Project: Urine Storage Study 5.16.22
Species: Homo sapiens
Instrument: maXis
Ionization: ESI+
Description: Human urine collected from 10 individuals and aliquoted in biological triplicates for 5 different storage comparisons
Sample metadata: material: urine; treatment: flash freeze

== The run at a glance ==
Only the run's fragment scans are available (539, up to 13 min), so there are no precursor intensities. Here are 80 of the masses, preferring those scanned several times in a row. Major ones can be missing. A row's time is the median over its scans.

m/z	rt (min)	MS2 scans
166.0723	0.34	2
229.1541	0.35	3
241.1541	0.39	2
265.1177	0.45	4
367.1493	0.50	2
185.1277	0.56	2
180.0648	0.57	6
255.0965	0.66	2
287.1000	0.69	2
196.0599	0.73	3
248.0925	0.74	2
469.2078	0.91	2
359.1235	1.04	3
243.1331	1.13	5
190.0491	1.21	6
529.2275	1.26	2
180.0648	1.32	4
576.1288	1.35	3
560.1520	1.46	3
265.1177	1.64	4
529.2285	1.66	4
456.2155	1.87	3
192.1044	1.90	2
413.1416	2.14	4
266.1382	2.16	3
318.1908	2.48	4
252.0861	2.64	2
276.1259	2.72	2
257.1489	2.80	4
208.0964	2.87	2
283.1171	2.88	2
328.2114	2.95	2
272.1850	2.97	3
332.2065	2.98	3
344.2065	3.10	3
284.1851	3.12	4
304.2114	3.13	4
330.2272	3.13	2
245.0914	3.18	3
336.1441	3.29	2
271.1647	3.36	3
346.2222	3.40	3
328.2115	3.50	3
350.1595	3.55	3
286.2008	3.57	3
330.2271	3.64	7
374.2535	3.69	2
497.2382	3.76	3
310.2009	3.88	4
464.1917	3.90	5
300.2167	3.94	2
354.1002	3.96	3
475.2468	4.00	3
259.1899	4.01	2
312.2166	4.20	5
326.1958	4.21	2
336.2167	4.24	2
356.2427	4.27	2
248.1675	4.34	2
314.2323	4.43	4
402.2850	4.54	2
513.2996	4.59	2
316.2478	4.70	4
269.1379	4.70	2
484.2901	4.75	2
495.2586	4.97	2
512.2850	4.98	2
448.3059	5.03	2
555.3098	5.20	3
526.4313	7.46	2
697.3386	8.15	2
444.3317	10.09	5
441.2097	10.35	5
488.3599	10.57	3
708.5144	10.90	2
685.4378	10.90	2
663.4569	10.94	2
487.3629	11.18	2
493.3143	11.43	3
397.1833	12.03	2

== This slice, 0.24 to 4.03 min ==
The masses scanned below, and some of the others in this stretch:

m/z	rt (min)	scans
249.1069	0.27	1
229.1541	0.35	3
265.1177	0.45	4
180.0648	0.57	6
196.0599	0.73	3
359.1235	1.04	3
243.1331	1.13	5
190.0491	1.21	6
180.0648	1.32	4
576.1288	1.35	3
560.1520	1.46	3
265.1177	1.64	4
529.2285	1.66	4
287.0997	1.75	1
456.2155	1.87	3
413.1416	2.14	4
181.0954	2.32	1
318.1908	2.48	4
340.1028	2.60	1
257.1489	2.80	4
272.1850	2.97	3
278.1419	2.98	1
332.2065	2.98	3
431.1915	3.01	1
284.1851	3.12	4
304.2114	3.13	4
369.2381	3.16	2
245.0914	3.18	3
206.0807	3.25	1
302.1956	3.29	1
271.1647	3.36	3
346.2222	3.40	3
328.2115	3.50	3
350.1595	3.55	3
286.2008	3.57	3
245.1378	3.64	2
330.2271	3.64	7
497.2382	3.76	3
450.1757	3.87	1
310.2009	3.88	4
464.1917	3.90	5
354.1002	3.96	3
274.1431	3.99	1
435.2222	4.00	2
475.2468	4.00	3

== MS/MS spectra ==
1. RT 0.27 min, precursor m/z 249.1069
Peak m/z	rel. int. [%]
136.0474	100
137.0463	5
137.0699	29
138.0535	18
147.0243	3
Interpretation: Composition C8H14N6NaO2+; not identified further. This ion alone may not settle the call.
Peaks: m/z 136.0474 C4H7N3NaO+ (loss of C4H7N3O)

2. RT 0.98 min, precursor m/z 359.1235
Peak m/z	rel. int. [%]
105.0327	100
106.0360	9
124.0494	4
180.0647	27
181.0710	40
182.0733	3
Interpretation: Composition C18H19N2O6+; not identified further. Likely class: Benzene and substituted derivatives.
Peaks: m/z 105.0327 C7H5O+; m/z 180.0647 C9H10NO3+ (loss of C9H9NO3); m/z 181.0710 C9H11NO3+•

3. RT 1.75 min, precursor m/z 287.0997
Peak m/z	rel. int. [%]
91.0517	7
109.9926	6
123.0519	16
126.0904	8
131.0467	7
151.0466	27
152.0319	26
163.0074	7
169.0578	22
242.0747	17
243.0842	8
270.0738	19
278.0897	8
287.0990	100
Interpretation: C13H16N2O4, seen as [M+Na]+; assigned to Phenylacetylglutamine, NC(=O)CCC(NC(=O)Cc1ccccc1)C(=O)O. Likely class: Carboxylic acids and derivatives.
Peaks: m/z 123.0519 C4H8N2NaO+ (loss of C9H8O3); m/z 126.0904 C7H12NO+ (loss of C6H4NNaO3); m/z 131.0467 C7H8NaO+ (loss of C6H8N2O3); m/z 151.0466 C5H8N2NaO2+ (loss of C8H8O2); m/z 152.0319 C5H7NNaO3+ (loss of C8H9NO); m/z 169.0578 C5H10N2NaO3+ (loss of C8H6O); m/z 243.0842 C12H14NNaO3+•; m/z 270.0738 C13H13NNaO4+ (loss of NH3); m/z 287.0990 C13H16N2NaO4+ precursor
Structure candidates for C13H16N2O4 [M+Na]+, most likely first: Phenylacetylglutamine, NC(=O)CCC(NC(=O)Cc1ccccc1)C(=O)O, p=91%; none of these, p=9%

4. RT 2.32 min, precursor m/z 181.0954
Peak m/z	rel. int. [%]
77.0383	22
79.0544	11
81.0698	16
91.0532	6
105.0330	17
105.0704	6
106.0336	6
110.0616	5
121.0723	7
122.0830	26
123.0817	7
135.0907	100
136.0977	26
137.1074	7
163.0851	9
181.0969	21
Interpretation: Composition C9H13N2O2+; not identified further.
Peaks: m/z 77.0383 C6H5+ (loss of C3H8N2O2); m/z 79.0544 C6H7+ (loss of C3H6N2O2); m/z 81.0698 C6H9+ (loss of C3H4N2O2); m/z 91.0532 C7H7+ (loss of C2H6N2O2); m/z 105.0330 C7H5O+ (loss of C2H8N2O); m/z 122.0830 C7H10N2+•; m/z 135.0907 C8H11N2+ (loss of CH2O2); m/z 136.0977 C8H12N2+•; m/z 137.1074 C8H13N2+ (loss of CO2); m/z 163.0851 C9H11N2O+ (loss of H2O); m/z 181.0969 C9H13N2O2+ precursor

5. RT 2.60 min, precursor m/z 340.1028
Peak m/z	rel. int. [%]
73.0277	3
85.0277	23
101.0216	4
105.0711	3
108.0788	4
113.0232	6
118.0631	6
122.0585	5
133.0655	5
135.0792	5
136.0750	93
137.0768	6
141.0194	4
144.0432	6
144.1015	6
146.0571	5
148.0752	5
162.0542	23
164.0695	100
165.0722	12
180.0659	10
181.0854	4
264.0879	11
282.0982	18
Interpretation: C15H18NO8+; most likely C15H17NO8 as [M+H]+. No structure assigned. Likely class: Organooxygen compounds.
Peaks: m/z 85.0277 C4H5O2+; m/z 113.0232 C5H5O3+; m/z 118.0631 C8H8N+; m/z 122.0585 C7H8NO+; m/z 135.0792 C9H11O+; m/z 136.0750 C8H10NO+; m/z 144.0432 C9H6NO+ (loss of C6H12O7); m/z 144.1015 C7H14NO2+ (loss of C8H4O6); m/z 148.0752 C9H10NO+ (loss of C6H8O7); m/z 162.0542 C9H8NO2+ (loss of C6H10O6); m/z 164.0695 C9H10NO2+ (loss of C6H8O6); m/z 181.0854 C10H13O3+ (loss of C5H5NO5)
Structure candidates for C15H17NO8 [M+H]+, most likely first: C=CC(=O)Nc1ccc(OC2OC(C(=O)O)C(O)C(O)C2O)cc1, p=5%; 6-Hydroxy-5-methoxyindole glucuronide, COc1cc2cc[nH]c2cc1OC1OC(C(=O)O)C(O)C(O)C1O, p=5%; 5-Hydroxy-6-methoxyindole glucuronide, COc1cc2[nH]ccc2cc1OC1OC(C(=O)O)C(O)C(O)C1O, p=4%; none of these, p=86%

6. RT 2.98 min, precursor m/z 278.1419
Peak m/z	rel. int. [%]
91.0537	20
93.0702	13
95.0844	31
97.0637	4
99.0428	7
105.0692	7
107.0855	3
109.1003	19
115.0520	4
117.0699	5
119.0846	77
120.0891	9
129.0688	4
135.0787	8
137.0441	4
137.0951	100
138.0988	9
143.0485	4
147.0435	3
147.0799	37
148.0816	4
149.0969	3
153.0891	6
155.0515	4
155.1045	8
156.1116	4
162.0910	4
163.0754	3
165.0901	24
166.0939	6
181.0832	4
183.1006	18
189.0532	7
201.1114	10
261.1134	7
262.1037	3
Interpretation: C12H24NO4S+; most likely C12H20O4S as [M+NH4]+. No structure assigned.
Peaks: m/z 91.0537 C7H7+; m/z 93.0702 C7H9+; m/z 95.0844 C7H11+ (loss of C5H13NO4S); m/z 99.0428 C5H7O2+ (loss of C7H17NO2S); m/z 105.0692 C8H9+; m/z 109.1003 C8H13+ (loss of C4H11NO4S); m/z 117.0699 C9H9+; m/z 119.0846 C9H11+; m/z 135.0787 C9H11O+; m/z 137.0951 C9H13O+; m/z 147.0799 C10H11O+; m/z 153.0891 C9H13O2+; m/z 155.1045 C9H15O2+ (loss of C3H9NO2S); m/z 165.0901 C10H13O2+; m/z 183.1006 C10H15O3+; m/z 201.1114 C10H17O4+ (loss of C2H7NS); m/z 261.1134 C12H21O4S+ (loss of NH3)

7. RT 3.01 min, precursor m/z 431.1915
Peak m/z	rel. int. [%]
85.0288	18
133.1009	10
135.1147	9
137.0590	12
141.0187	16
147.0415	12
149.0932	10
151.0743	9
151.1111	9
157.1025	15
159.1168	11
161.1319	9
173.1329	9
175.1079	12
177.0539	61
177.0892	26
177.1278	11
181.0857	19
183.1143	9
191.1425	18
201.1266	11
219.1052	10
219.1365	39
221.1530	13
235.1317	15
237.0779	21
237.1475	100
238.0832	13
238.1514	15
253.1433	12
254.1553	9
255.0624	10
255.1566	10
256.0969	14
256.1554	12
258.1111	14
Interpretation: C20H31O10+; most likely C20H30O10 as [M+H]+. No structure assigned.
Peaks: m/z 85.0288 C4H5O2+; m/z 133.1009 C10H13+; m/z 135.1147 C10H15+; m/z 137.0590 C8H9O2+; m/z 151.0743 C9H11O2+; m/z 151.1111 C10H15O+; m/z 159.1168 C12H15+; m/z 161.1319 C12H17+; m/z 177.0539 C10H9O3+; m/z 177.0892 C11H13O2+; m/z 181.0857 C10H13O3+; m/z 183.1143 C14H15+; m/z 191.1425 C13H19O+; m/z 201.1266 C14H17O+; m/z 219.1365 C14H19O2+; m/z 221.1530 C14H21O2+; m/z 235.1317 C14H19O3+ (loss of C6H12O7); m/z 237.1475 C14H21O3+ (loss of C6H10O7); m/z 238.0832 C12H14O5+•; m/z 253.1433 C14H21O4+ (loss of C6H10O6); m/z 255.1566 C14H23O4+ (loss of C6H8O6)

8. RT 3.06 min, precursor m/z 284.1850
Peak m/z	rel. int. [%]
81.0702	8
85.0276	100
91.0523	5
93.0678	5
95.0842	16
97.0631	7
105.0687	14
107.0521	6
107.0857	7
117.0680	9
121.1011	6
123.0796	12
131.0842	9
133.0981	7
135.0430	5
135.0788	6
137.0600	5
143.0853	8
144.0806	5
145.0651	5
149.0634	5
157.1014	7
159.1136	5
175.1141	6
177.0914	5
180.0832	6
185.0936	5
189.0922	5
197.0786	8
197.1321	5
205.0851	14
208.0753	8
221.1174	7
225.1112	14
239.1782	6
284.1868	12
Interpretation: Composition C15H26NO4+; not identified further.
Peaks: m/z 81.0702 C6H9+; m/z 85.0276 C4H5O2+ (loss of C11H21NO2); m/z 95.0842 C7H11+ (loss of C8H15NO4); m/z 97.0631 C6H9O+ (loss of C9H17NO3); m/z 105.0687 C8H9+ (loss of C7H17NO4); m/z 107.0857 C8H11+ (loss of C7H15NO4); m/z 117.0680 C9H9+; m/z 121.1011 C9H13+ (loss of C6H13NO4); m/z 123.0796 C8H11O+ (loss of C7H15NO3); m/z 131.0842 C10H11+; m/z 135.0430 C8H7O2+; m/z 135.0788 C9H11O+ (loss of C6H15NO3); m/z 137.0600 C8H9O2+ (loss of C7H17NO2); m/z 143.0853 C11H11+; m/z 144.0806 C10H10N+; m/z 185.0936 C13H13O+; m/z 197.0786 C10H13O4+ (loss of C5H13N); m/z 221.1174 C13H17O3+; m/z 225.1112 C12H17O4+ (loss of C3H9N); m/z 284.1868 C15H26NO4+ precursor

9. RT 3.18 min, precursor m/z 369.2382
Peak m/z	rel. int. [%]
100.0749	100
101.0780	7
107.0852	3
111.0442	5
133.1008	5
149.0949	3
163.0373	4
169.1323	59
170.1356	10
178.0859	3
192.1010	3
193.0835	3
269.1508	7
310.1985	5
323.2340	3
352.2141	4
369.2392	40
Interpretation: Best ion formula, uncertain: C19H33N2O5+.
Peaks: m/z 100.0749 C5H10NO+; m/z 111.0442 C6H7O2+; m/z 133.1008 C10H13+; m/z 169.1323 C9H17N2O+; m/z 269.1508 C18H21O2+; m/z 310.1985 C17H28NO4+ (loss of C2H5NO); m/z 369.2392 C19H33N2O5+ precursor

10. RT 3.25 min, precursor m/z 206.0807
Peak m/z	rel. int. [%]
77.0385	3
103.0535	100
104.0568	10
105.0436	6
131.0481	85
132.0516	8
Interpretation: Composition C11H12NO3+; not identified further. Likely class: Cinnamic acids and derivatives.
Peaks: m/z 103.0535 C8H7+ (loss of C3H5NO3); m/z 131.0481 C9H7O+ (loss of C2H5NO2)

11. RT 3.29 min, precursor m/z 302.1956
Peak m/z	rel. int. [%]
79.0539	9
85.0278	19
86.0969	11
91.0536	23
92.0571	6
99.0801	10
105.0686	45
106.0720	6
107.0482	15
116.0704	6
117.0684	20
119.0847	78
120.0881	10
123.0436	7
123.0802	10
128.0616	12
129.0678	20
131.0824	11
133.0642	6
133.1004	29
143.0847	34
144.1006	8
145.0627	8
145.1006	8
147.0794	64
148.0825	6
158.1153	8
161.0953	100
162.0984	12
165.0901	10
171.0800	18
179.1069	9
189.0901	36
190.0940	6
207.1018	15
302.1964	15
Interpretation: Composition C15H28NO5+; not identified further.
Peaks: m/z 79.0539 C6H7+; m/z 85.0278 C4H5O2+; m/z 86.0969 C5H12N+; m/z 91.0536 C7H7+; m/z 99.0801 C6H11O+; m/z 105.0686 C8H9+; m/z 107.0482 C7H7O+; m/z 116.0704 C5H10NO2+ (loss of C10H18O3); m/z 117.0684 C9H9+; m/z 119.0847 C9H11+; m/z 123.0436 C7H7O2+; m/z 123.0802 C8H11O+ (loss of C7H17NO4); m/z 128.0616 C10H8+•; m/z 129.0678 C10H9+; m/z 133.0642 C9H9O+; m/z 133.1004 C10H13+; m/z 143.0847 C11H11+; m/z 144.1006 C7H14NO2+ (loss of C8H14O3); m/z 145.0627 C10H9O+; m/z 145.1006 C11H13+; m/z 147.0794 C10H11O+; m/z 158.1153 C8H16NO2+ (loss of C7H12O3); m/z 161.0953 C11H13O+; m/z 165.0901 C10H13O2+; m/z 171.0800 C12H11O+; m/z 189.0901 C12H13O2+; m/z 302.1964 C15H28NO5+ precursor

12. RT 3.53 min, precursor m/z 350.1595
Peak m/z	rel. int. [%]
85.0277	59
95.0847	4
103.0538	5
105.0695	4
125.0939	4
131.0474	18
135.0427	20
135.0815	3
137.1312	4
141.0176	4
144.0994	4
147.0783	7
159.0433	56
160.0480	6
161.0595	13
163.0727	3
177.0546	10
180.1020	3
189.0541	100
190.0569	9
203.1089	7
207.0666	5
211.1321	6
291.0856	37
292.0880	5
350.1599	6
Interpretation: Composition C18H24NO6+; not identified further.
Peaks: m/z 85.0277 C4H5O2+; m/z 103.0538 C8H7+; m/z 131.0474 C9H7O+; m/z 135.0427 C8H7O2+; m/z 137.1312 C10H17+; m/z 141.0176 C6H5O4+; m/z 147.0783 C10H11O+; m/z 159.0433 C10H7O2+ (loss of C8H17NO4); m/z 161.0595 C10H9O2+ (loss of C8H15NO4); m/z 177.0546 C10H9O3+ (loss of C8H15NO3); m/z 189.0541 C11H9O3+ (loss of C7H15NO3); m/z 211.1321 C12H19O3+ (loss of C6H5NO3); m/z 291.0856 C15H15O6+ (loss of C3H9N); m/z 350.1599 C18H24NO6+ precursor

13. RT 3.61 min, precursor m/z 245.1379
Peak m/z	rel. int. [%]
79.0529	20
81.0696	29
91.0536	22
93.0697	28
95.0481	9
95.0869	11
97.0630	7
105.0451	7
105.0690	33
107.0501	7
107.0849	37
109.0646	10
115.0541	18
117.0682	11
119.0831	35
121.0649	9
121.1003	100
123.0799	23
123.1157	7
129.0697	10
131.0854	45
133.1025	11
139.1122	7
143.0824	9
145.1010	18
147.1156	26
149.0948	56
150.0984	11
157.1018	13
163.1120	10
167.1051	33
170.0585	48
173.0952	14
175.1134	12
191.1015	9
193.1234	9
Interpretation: C12H21O5+; most likely C12H20O5 as [M+H]+. No structure assigned.
Peaks: m/z 79.0529 C6H7+ (loss of C6H14O5); m/z 81.0696 C6H9+ (loss of C6H12O5); m/z 91.0536 C7H7+; m/z 93.0697 C7H9+ (loss of C5H12O5); m/z 95.0481 C6H7O+ (loss of C6H14O4); m/z 97.0630 C6H9O+ (loss of C6H12O4); m/z 105.0690 C8H9+; m/z 107.0849 C8H11+ (loss of C4H10O5); m/z 109.0646 C7H9O+ (loss of C5H12O4); m/z 115.0541 C9H7+; m/z 117.0682 C9H9+; m/z 121.0649 C8H9O+; m/z 121.1003 C9H13+ (loss of C3H8O5); m/z 123.0799 C8H11O+ (loss of C4H10O4); m/z 123.1157 C9H15+ (loss of C3H6O5); m/z 129.0697 C10H9+; m/z 131.0854 C10H11+; m/z 145.1010 C11H13+; m/z 147.1156 C11H15+; m/z 149.0948 C10H13O+; m/z 167.1051 C10H15O2+ (loss of C2H6O3); m/z 173.0952 C12H13O+

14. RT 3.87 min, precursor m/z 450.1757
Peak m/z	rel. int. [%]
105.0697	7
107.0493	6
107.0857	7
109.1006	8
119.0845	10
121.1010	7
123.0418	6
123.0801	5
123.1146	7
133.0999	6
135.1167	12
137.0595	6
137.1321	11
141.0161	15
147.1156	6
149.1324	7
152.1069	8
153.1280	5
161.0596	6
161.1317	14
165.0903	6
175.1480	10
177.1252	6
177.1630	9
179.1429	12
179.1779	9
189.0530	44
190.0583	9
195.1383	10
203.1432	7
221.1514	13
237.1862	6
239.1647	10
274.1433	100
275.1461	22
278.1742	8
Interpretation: C22H28NO9+; most likely C22H27NO9 as [M+H]+. No structure assigned.
Peaks: m/z 105.0697 C8H9+; m/z 107.0493 C7H7O+; m/z 107.0857 C8H11+; m/z 109.1006 C8H13+; m/z 119.0845 C9H11+; m/z 121.1010 C9H13+; m/z 123.0801 C8H11O+; m/z 133.0999 C10H13+; m/z 135.1167 C10H15+; m/z 137.0595 C8H9O2+; m/z 137.1321 C10H17+; m/z 141.0161 C6H5O4+; m/z 147.1156 C11H15+; m/z 149.1324 C11H17+; m/z 152.1069 C9H14NO+; m/z 161.0596 C10H9O2+; m/z 161.1317 C12H17+; m/z 165.0903 C10H13O2+; m/z 175.1480 C13H19+; m/z 177.1252 C12H17O+; m/z 177.1630 C13H21+; m/z 179.1429 C12H19O+; m/z 179.1779 C13H23+; m/z 189.0530 C11H9O3+; m/z 203.1432 C14H19O+; m/z 221.1514 C14H21O2+; m/z 274.1433 C16H20NO3+ (loss of C6H8O6); m/z 278.1742 C16H24NO3+ (loss of C6H4O6)
Structure candidates for C22H27NO9 [M+H]+, most likely first: O=C(O)C1OC(Oc2cc(C=CC=CC(=O)N3CCCCC3)ccc2O)C(O)C(O)C1O, p=19%; O=C(O)C1OC(Oc2ccc(C=CC=CC(=O)N3CCCCC3)cc2O)C(O)C(O)C1O (in silico), p=7%; none of these, p=74%

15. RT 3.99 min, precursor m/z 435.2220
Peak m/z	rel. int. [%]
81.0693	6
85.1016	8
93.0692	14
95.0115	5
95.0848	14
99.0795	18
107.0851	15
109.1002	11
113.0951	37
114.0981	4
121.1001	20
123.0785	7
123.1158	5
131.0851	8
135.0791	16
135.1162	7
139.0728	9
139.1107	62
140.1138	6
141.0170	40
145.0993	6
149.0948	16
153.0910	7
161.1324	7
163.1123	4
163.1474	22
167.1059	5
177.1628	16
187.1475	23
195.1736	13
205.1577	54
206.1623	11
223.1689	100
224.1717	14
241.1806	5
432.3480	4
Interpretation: C20H35O10+; most likely C20H34O10 as [M+H]+. No structure assigned. Likely class: Fatty Acyls.
Peaks: m/z 81.0693 C6H9+; m/z 85.1016 C6H13+; m/z 93.0692 C7H9+; m/z 95.0115 C5H3O2+; m/z 95.0848 C7H11+; m/z 99.0795 C6H11O+; m/z 107.0851 C8H11+; m/z 109.1002 C8H13+; m/z 113.0951 C7H13O+; m/z 121.1001 C9H13+; m/z 123.0785 C8H11O+; m/z 123.1158 C9H15+; m/z 131.0851 C10H11+; m/z 135.0791 C9H11O+; m/z 135.1162 C10H15+; m/z 139.1107 C9H15O+; m/z 141.0170 C6H5O4+; m/z 145.0993 C11H13+; m/z 149.0948 C10H13O+; m/z 153.0910 C9H13O2+; m/z 161.1324 C12H17+; m/z 163.1474 C12H19+; m/z 167.1059 C10H15O2+; m/z 177.1628 C13H21+; m/z 187.1475 C14H19+; m/z 195.1736 C13H23O+; m/z 205.1577 C14H21O+; m/z 223.1689 C14H23O2+

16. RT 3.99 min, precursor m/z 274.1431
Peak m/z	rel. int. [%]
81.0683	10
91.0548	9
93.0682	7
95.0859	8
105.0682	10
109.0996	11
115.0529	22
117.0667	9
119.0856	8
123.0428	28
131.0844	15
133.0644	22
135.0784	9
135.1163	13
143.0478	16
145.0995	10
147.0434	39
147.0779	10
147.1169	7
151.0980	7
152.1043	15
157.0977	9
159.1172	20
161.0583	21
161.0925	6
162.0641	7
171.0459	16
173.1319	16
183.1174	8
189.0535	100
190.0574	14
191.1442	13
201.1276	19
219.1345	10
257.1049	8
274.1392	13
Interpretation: Composition C16H20NO3+; not identified further.
Peaks: m/z 81.0683 C6H9+ (loss of C10H11NO3); m/z 91.0548 C7H7+ (loss of C9H13NO3); m/z 93.0682 C7H9+ (loss of C9H11NO3); m/z 95.0859 C7H11+ (loss of C9H9NO3); m/z 105.0682 C8H9+ (loss of C8H11NO3); m/z 109.0996 C8H13+ (loss of C8H7NO3); m/z 115.0529 C9H7+ (loss of C7H13NO3); m/z 119.0856 C9H11+ (loss of C7H9NO3); m/z 123.0428 C7H7O2+ (loss of C9H13NO); m/z 131.0844 C10H11+ (loss of C6H9NO3); m/z 133.0644 C9H9O+ (loss of C7H11NO2); m/z 135.0784 C9H11O+ (loss of C7H9NO2); m/z 135.1163 C10H15+ (loss of C6H5NO3); m/z 143.0478 C10H7O+ (loss of C6H13NO2); m/z 145.0995 C11H13+ (loss of C5H7NO3); m/z 147.0434 C9H7O2+ (loss of C7H13NO); m/z 147.1169 C11H15+ (loss of C5H5NO3); m/z 161.0583 C10H9O2+ (loss of C6H11NO); m/z 173.1319 C13H17+ (loss of C3H3NO3); m/z 189.0535 C11H9O3+ (loss of C5H11N); m/z 274.1392 C16H20NO3+ precursor

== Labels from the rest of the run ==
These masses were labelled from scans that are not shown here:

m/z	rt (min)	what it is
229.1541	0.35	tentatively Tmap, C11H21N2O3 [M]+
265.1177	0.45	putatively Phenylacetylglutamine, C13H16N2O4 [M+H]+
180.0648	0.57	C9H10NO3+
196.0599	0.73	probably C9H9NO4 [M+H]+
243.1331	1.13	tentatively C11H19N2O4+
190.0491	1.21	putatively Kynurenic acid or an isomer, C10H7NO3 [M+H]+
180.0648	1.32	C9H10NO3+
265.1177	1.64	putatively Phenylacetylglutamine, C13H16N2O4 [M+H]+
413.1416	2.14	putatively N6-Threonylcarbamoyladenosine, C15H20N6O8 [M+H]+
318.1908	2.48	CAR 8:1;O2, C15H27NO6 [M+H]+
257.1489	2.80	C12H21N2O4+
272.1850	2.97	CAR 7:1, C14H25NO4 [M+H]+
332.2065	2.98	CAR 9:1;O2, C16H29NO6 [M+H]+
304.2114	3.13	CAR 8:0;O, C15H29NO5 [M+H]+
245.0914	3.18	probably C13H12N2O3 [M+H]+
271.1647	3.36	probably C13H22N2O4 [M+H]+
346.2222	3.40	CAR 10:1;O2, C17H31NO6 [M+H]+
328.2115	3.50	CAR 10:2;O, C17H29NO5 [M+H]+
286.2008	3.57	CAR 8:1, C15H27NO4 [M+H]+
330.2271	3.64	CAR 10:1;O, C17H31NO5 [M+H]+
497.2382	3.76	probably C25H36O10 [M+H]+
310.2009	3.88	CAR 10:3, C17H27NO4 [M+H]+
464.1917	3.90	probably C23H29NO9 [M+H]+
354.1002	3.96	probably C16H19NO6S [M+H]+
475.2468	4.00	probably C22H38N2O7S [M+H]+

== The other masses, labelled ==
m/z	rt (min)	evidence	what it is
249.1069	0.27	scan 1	probably C8H14N6NaO2+
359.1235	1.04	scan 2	C18H19N2O6+
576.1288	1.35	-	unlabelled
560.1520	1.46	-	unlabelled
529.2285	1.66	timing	probably [2M+H]+ of the molecule that gives 265.1177 (putatively Phenylacetylglutamine)
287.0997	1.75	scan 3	Phenylacetylglutamine, C13H16N2O4 [M+Na]+
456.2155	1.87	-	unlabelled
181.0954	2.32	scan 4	C9H13N2O2+
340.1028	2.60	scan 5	probably C15H17NO8 [M+H]+
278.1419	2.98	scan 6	probably C12H20O4S [M+NH4]+
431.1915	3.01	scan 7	probably C20H30O10 [M+H]+
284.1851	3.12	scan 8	C15H26NO4+
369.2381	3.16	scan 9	tentatively C19H33N2O5+
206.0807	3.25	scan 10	C11H12NO3+
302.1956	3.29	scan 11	C15H28NO5+
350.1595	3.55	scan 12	C18H24NO6+
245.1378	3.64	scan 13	probably C12H20O5 [M+H]+
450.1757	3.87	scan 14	probably C22H27NO9 [M+H]+
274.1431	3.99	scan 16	C16H20NO3+
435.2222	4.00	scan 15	probably C20H34O10 [M+H]+

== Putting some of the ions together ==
- At 1.64 min, 2 masses probably come from one molecule, putatively Phenylacetylglutamine (C13H16N2O4): 265.1177 [M+H]+ and 529.2285 [2M+H]+.